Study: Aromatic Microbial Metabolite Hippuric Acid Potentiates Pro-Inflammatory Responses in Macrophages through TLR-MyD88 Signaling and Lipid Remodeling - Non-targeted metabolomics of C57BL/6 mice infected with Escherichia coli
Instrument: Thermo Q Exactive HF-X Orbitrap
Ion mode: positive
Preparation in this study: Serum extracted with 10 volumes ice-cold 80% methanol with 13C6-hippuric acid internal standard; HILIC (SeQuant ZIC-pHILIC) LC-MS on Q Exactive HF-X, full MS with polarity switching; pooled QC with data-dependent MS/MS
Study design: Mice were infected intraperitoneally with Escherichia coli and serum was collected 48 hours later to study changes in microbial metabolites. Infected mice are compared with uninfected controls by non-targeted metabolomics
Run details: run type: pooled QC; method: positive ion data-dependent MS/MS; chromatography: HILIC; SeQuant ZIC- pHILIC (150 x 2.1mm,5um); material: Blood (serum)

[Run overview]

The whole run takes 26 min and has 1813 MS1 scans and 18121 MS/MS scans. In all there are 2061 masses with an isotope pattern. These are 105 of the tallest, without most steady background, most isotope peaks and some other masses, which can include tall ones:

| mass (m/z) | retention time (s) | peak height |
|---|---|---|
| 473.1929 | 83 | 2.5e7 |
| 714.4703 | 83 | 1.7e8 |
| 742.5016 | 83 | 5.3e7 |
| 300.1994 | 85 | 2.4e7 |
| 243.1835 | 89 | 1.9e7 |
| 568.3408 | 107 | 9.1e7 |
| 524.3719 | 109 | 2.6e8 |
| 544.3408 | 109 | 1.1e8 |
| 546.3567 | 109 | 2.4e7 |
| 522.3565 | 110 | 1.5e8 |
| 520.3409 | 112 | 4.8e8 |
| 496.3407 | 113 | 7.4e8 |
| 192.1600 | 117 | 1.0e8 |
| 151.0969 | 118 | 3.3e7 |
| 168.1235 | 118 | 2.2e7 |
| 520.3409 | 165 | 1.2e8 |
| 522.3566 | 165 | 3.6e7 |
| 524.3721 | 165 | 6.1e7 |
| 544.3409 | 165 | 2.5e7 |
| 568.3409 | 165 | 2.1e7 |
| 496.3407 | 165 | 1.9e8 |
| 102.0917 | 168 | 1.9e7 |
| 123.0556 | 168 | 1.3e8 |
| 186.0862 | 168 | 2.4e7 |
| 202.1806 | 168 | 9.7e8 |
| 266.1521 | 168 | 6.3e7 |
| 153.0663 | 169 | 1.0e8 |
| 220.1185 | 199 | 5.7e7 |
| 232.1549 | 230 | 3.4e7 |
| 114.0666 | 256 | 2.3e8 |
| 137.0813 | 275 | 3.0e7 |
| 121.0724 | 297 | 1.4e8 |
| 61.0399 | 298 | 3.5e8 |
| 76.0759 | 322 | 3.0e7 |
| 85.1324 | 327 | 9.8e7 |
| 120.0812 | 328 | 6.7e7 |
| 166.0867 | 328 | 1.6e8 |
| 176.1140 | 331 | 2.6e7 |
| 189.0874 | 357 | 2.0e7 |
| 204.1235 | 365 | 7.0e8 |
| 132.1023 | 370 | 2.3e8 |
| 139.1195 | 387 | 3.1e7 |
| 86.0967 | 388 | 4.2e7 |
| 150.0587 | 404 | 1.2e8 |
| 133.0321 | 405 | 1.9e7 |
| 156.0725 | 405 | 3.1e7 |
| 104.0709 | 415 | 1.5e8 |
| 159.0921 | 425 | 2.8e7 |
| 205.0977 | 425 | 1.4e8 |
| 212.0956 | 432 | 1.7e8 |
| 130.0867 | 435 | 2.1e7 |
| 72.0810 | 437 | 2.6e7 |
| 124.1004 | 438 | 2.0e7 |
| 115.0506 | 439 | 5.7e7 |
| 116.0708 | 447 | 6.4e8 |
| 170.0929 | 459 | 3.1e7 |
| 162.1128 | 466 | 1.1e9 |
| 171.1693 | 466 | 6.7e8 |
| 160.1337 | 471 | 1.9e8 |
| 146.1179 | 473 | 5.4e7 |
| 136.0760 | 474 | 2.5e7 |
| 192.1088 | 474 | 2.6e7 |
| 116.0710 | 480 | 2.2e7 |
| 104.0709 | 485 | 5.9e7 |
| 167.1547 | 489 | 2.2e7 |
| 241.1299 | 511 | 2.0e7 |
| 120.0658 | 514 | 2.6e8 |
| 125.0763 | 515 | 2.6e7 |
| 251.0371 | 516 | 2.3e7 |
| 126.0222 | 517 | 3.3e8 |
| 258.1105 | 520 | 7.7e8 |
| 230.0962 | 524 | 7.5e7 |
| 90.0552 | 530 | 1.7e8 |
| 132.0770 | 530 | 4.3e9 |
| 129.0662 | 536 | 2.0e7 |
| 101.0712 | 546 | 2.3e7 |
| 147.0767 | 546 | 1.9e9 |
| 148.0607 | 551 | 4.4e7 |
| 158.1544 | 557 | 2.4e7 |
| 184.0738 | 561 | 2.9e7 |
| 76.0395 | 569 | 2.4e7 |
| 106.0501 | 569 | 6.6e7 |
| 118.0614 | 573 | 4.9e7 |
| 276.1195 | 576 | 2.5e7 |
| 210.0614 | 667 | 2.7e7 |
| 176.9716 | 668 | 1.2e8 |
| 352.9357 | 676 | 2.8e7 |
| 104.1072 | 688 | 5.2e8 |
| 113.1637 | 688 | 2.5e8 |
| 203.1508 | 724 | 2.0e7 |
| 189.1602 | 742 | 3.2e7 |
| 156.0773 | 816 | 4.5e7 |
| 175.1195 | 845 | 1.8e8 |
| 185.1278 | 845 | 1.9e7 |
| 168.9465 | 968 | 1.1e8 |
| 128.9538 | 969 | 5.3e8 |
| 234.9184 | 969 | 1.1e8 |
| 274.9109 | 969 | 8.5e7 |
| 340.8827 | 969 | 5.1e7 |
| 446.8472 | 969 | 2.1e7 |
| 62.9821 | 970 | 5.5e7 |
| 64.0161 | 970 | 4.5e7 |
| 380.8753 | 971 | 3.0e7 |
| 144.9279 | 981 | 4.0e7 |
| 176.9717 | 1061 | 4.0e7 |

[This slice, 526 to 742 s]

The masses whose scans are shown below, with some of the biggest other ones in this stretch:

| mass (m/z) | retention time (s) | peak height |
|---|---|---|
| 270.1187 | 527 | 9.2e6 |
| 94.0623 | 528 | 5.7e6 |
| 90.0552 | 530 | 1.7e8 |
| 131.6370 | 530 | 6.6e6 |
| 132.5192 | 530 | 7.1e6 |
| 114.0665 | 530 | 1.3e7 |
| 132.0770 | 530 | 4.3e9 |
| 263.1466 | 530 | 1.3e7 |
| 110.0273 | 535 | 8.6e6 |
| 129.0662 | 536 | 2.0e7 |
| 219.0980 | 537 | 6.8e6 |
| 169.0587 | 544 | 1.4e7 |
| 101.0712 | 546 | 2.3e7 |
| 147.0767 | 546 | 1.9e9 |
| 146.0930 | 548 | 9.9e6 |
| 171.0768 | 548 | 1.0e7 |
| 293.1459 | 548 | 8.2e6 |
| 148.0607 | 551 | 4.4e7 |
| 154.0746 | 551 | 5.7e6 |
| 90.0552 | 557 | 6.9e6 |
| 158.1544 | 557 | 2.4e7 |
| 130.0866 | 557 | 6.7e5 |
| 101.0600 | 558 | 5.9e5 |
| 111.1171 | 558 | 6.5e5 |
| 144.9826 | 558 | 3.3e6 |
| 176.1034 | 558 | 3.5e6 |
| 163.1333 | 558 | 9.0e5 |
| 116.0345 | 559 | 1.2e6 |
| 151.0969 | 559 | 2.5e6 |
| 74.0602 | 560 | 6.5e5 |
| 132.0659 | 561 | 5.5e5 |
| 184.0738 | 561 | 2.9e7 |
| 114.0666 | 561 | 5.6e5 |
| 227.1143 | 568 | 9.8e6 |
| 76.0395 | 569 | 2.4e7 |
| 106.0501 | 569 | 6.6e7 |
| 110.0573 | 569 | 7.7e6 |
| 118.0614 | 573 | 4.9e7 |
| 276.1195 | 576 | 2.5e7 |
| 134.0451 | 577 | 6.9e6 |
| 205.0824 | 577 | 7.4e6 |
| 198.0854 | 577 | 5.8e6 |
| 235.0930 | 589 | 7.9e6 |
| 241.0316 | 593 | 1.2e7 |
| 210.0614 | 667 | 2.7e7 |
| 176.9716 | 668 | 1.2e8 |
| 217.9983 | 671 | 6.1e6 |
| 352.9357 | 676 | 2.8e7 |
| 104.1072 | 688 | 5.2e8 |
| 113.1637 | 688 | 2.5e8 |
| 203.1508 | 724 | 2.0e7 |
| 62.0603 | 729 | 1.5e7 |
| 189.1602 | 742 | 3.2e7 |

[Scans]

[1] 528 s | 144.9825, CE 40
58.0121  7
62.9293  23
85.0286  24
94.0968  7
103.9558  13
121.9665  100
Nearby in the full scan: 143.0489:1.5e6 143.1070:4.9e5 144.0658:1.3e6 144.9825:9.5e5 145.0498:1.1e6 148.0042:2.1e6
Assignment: Reads as inorganic or metal-containing ion. Estimated probability 0.80. The spectrum may be mixed.

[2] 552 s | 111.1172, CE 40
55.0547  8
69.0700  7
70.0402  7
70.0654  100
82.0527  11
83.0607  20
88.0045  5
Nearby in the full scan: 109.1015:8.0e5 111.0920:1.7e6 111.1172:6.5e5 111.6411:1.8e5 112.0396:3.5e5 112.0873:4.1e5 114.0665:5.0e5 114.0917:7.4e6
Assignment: Fragments with one fitting formula: 69.0700 C5H9+, 55.0547 C4H7+. No confident formula. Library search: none. The spectrum may be mixed.

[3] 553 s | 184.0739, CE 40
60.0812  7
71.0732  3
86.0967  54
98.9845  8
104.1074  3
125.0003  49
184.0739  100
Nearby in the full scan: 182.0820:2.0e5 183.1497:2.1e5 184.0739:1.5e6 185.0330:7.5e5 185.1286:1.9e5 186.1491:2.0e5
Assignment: Composition C5H15NO4P+; not identified further. Estimated probability 1.00.
Annotated peaks:
60.0812 C3H10N+ loss of C2H5O4P
86.0967 C5H12N+ loss of H3PO4
98.9845 H4O4P+ loss of C5H11N
104.1074 C5H14NO+ loss of HPO3
125.0003 C2H6O4P+ loss of C3H9N
184.0739 precursor

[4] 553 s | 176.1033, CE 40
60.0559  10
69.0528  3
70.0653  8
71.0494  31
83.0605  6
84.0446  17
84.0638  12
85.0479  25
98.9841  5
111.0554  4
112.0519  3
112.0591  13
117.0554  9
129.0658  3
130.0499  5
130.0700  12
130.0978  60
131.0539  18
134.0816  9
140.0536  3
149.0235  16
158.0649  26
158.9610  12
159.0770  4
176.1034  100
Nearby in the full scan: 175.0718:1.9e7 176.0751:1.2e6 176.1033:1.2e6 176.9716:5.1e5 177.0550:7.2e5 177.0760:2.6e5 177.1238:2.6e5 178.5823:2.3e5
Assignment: Ion C6H14N3O3+, likely [M+H]+ of C6H13N3O3; structure open. Estimated probability 0.99.
Ranked candidates for C6H13N3O3 [M+H]+:
5-Guanidino-2-hydroxypentanoic acid, N=C(N)NCCCC(O)C(=O)O 0.32
other 0.68
Annotated peaks:
70.0653 C4H8N+ loss of C2H6N2O3
71.0494 C4H7O+ loss of C2H7N3O2
83.0605 C4H7N2+ loss of C2H7NO3
84.0446 C4H6NO+ loss of C2H8N2O2
111.0554 C5H7N2O+
117.0554 C5H9O3+ loss of CH5N3
129.0658 C5H9N2O2+ loss of CH5NO
130.0499 C5H8NO3+ loss of CH6N2
130.0978 C5H12N3O+ loss of CH2O2
134.0816 C5H12NO3+ loss of CH2N2
159.0770 C6H11N2O3+ loss of NH3
176.1034 precursor

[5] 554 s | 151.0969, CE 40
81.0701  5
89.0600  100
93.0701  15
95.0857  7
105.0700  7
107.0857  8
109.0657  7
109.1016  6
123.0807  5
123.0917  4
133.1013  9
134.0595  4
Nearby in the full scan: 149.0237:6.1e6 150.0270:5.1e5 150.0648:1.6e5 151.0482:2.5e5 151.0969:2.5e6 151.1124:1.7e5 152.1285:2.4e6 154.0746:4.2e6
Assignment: Ion C6H15O4+, likely [M+H]+ of C6H14O4; structure open. Estimated probability 0.99. Likely class: Organooxygen compounds.
Ranked candidates for C6H14O4 [M+H]+:
Triethylene glycol, OCCOCCOCCO 0.51
other 0.49
Annotated peaks:
89.0600 C4H9O2+ loss of C2H6O2

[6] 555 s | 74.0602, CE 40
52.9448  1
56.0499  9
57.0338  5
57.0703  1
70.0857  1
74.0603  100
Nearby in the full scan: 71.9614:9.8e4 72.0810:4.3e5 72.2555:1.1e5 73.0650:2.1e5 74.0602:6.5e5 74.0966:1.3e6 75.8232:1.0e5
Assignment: Ion C3H8NO+, likely [M+H]+ of C3H7NO; structure open. Estimated probability 0.90. The spectrum may be mixed.
Ranked candidates for C3H7NO [M+H]+:
Aminoacetone, CC(=O)CN 0.35
other 0.65
Annotated peaks:
56.0499 C3H6N+ loss of H2O
57.0338 C3H5O+ loss of NH3
74.0603 precursor

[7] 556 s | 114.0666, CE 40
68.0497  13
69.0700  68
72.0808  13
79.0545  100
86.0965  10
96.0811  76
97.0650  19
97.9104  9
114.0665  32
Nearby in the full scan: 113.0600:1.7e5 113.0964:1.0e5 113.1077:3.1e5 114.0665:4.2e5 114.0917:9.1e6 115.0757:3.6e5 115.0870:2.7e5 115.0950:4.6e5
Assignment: Ion formula probably C4H8N3O+. The spectrum may be mixed.

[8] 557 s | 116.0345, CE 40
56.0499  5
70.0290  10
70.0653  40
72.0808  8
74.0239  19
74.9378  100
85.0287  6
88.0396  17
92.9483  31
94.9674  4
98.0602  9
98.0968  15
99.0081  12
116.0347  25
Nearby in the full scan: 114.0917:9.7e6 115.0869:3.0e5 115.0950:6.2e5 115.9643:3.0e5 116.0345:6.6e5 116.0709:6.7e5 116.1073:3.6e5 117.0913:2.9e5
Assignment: Ion formula probably C4H6NO3+. Some main peaks are unassigned, so the spectrum may be mixed. The spectrum may be mixed.

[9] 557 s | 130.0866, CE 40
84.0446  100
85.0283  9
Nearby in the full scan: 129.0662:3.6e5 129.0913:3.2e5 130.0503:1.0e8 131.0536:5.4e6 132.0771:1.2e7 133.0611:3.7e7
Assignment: Ion C6H12NO2+, likely [M+H]+ of C6H11NO2; structure open. Estimated probability 0.90. Likely class: Carboxylic acids and derivatives. The spectrum may be mixed.
Ranked candidates for C6H11NO2 [M+H]+:
Pipecolic acid, O=C(O)C1CCCCN1 0.38
other 0.62
Annotated peaks:
84.0446 C4H6NO+ loss of C2H6O
85.0283 C4H5O2+ loss of C2H7N

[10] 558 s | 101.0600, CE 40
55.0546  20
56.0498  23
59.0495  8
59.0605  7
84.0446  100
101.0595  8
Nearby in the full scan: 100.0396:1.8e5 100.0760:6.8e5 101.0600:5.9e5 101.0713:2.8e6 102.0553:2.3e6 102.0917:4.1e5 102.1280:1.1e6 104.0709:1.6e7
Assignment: Ion C5H9O2+, likely [M+H]+ of C5H8O2; structure open. Some main peaks are unassigned, so the spectrum may be mixed. The spectrum may be mixed.

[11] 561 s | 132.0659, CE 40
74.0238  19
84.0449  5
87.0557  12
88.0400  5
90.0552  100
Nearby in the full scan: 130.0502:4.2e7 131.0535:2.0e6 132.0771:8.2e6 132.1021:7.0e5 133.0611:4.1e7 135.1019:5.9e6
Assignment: Ion C5H10NO3+, likely [M+H]+ of C5H9NO3; structure open. Estimated probability 0.96. Likely class: Carboxylic acids and derivatives.
Ranked candidates for C5H9NO3 [M+H]+:
N-acetylalanine, CC(=O)NC(C)C(=O)O 0.27
other 0.73
Annotated peaks:
74.0238 C2H4NO2+ loss of C3H6O
84.0449 C4H6NO+ loss of CH4O2
88.0400 C3H6NO2+ loss of C2H4O
90.0552 C3H8NO2+ loss of C2H2O

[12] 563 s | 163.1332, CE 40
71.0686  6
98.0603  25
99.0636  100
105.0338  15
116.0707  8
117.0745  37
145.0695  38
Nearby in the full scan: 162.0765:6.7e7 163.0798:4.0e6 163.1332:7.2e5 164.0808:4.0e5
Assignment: Ion formula probably C8H19O3+. Some main peaks are unassigned, so the spectrum may be mixed. The spectrum may be mixed.

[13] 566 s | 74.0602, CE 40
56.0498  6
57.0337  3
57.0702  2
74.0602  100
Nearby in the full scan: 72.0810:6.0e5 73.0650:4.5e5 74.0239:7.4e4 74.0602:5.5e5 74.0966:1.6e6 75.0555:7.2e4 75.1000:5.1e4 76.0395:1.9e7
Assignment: Ion C3H8NO+, likely [M+H]+ of C3H7NO; structure open. Estimated probability 0.92. The spectrum may be mixed.
Ranked candidates for C3H7NO [M+H]+:
Aminoacetone, CC(=O)CN 0.18
other 0.82
Annotated peaks:
56.0498 C3H6N+ loss of H2O
57.0337 C3H5O+ loss of NH3
74.0602 precursor

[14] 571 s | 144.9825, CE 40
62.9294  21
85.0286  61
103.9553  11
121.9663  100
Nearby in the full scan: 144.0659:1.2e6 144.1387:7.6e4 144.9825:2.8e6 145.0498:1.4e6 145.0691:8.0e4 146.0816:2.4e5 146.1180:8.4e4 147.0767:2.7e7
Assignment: Reads as inorganic or metal-containing ion. Estimated probability 0.65.

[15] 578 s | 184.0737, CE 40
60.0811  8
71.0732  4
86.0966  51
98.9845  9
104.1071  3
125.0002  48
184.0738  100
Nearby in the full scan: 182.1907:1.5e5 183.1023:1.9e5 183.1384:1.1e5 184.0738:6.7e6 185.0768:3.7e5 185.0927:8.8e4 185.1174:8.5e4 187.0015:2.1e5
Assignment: Composition C5H15NO4P+; not identified further. Estimated probability 1.00.
Annotated peaks:
60.0811 C3H10N+ loss of C2H5O4P
86.0966 C5H12N+ loss of H3PO4
98.9845 H4O4P+ loss of C5H11N
104.1071 C5H14NO+ loss of HPO3
125.0002 C2H6O4P+ loss of C3H9N
184.0738 precursor

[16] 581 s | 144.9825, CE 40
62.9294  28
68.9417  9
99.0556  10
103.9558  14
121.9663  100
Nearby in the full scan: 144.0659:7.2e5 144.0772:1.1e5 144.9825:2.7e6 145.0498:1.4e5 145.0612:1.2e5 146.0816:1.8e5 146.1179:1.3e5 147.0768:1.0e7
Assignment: Reads as inorganic or metal-containing ion. Estimated probability 0.65.

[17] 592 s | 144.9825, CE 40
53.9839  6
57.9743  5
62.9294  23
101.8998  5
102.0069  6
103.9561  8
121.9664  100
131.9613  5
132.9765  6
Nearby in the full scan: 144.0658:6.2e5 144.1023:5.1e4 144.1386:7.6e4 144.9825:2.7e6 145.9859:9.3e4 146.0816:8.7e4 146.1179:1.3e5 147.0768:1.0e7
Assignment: Reads as inorganic or metal-containing ion. Estimated probability 0.80.

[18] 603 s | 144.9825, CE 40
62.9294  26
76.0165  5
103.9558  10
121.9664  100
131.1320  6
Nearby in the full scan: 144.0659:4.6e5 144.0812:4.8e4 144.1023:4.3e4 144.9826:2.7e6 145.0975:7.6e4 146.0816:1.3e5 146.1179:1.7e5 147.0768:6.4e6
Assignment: Reads as inorganic or metal-containing ion. Estimated probability 0.65.

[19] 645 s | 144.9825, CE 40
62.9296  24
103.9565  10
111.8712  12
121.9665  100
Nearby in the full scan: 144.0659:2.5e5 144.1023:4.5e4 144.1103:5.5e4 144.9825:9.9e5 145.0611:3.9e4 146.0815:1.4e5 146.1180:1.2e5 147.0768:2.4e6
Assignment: Reads as inorganic or metal-containing ion. Estimated probability 0.65.

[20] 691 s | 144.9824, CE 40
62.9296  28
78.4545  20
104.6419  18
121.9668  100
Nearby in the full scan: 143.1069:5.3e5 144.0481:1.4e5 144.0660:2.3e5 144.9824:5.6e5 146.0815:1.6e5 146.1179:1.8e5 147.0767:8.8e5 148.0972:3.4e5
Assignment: Reads as inorganic or metal-containing ion. Estimated probability 0.80.

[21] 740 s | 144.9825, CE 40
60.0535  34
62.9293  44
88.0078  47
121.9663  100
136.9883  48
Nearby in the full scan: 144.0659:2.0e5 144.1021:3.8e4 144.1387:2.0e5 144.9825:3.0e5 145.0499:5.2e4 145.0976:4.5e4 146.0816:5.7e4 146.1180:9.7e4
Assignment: Reads as inorganic or metal-containing ion. Estimated probability 0.65.

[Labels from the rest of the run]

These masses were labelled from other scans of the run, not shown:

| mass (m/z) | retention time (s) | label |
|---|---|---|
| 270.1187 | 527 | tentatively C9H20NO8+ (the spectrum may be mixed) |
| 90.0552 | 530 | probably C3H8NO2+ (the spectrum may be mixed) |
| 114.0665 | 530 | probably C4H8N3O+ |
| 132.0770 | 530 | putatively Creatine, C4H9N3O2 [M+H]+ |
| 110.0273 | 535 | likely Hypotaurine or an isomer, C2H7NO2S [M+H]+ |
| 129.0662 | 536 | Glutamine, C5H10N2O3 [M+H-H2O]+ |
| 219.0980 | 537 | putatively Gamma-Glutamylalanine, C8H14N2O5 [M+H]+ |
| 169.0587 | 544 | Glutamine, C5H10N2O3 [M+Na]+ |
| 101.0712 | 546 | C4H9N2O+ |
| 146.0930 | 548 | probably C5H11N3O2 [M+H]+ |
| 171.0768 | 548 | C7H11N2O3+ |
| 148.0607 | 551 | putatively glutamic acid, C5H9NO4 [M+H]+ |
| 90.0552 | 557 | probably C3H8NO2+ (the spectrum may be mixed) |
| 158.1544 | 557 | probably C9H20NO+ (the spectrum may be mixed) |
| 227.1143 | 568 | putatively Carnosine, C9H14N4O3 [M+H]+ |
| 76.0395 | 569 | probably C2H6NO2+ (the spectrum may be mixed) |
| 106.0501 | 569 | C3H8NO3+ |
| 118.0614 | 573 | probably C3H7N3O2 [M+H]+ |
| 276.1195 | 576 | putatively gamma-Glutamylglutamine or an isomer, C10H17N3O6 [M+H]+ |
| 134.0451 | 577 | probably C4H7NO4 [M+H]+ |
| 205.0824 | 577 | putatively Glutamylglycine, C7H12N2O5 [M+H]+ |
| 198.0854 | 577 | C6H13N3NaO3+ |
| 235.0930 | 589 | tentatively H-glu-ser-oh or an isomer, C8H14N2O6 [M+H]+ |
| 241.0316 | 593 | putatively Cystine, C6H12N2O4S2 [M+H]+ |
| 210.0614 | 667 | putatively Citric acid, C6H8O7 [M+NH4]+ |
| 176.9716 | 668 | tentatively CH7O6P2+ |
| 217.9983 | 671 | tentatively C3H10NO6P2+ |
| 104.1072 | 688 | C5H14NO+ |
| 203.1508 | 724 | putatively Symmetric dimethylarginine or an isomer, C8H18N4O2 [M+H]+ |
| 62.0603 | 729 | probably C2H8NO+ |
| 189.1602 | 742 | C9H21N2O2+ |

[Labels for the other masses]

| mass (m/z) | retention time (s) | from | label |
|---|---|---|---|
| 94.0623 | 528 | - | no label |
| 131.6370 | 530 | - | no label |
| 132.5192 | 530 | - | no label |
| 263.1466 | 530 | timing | probably [2M+H]+ of the molecule that gives 132.0770 (putatively Creatine) |
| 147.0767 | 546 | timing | probably [M+H]+ of the molecule that gives 169.0587 (Glutamine) |
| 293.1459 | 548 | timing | probably [2M+H]+ of the molecule that gives 169.0587 (Glutamine) |
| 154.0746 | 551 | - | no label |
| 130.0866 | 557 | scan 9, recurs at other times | probably C6H11NO2 [M+H]+ (the spectrum may be mixed) (perhaps background, or a peak's tail) |
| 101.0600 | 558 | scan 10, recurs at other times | probably C5H8O2 [M+H]+ (the spectrum may be mixed) (perhaps background, or a peak's tail) |
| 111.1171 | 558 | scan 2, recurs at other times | no label (perhaps background, or a peak's tail) |
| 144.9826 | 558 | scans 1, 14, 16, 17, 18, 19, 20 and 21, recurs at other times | probably an inorganic or metal-containing ion (perhaps background, or a peak's tail) |
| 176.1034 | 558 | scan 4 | probably C6H13N3O3 [M+H]+ |
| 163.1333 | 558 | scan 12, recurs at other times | tentatively C8H19O3+ (the spectrum may be mixed) (perhaps background, or a peak's tail) |
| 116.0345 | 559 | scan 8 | tentatively C4H6NO3+ (the spectrum may be mixed) |
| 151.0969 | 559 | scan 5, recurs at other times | probably C6H14O4 [M+H]+ (perhaps background, or a peak's tail) |
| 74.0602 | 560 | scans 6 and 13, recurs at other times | probably C3H7NO [M+H]+ (the spectrum may be mixed) (perhaps background, or a peak's tail) |
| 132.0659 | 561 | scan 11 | probably C5H9NO3 [M+H]+ |
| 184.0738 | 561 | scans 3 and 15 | C5H15NO4P+ |
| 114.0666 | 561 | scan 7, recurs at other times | tentatively C4H8N3O+ (the spectrum may be mixed) (perhaps background, or a peak's tail) |
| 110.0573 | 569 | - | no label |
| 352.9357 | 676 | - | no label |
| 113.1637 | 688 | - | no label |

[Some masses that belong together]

- At 530 s, 2 masses probably come from one molecule, putatively Creatine (C4H9N3O2): 132.0770 [M+H]+ and 263.1466 [2M+H]+.
- At 544 s, 3 masses probably come from one molecule, Glutamine (C5H10N2O3): 169.0587 [M+Na]+, 147.0767 [M+H]+ and 293.1459 [2M+H]+.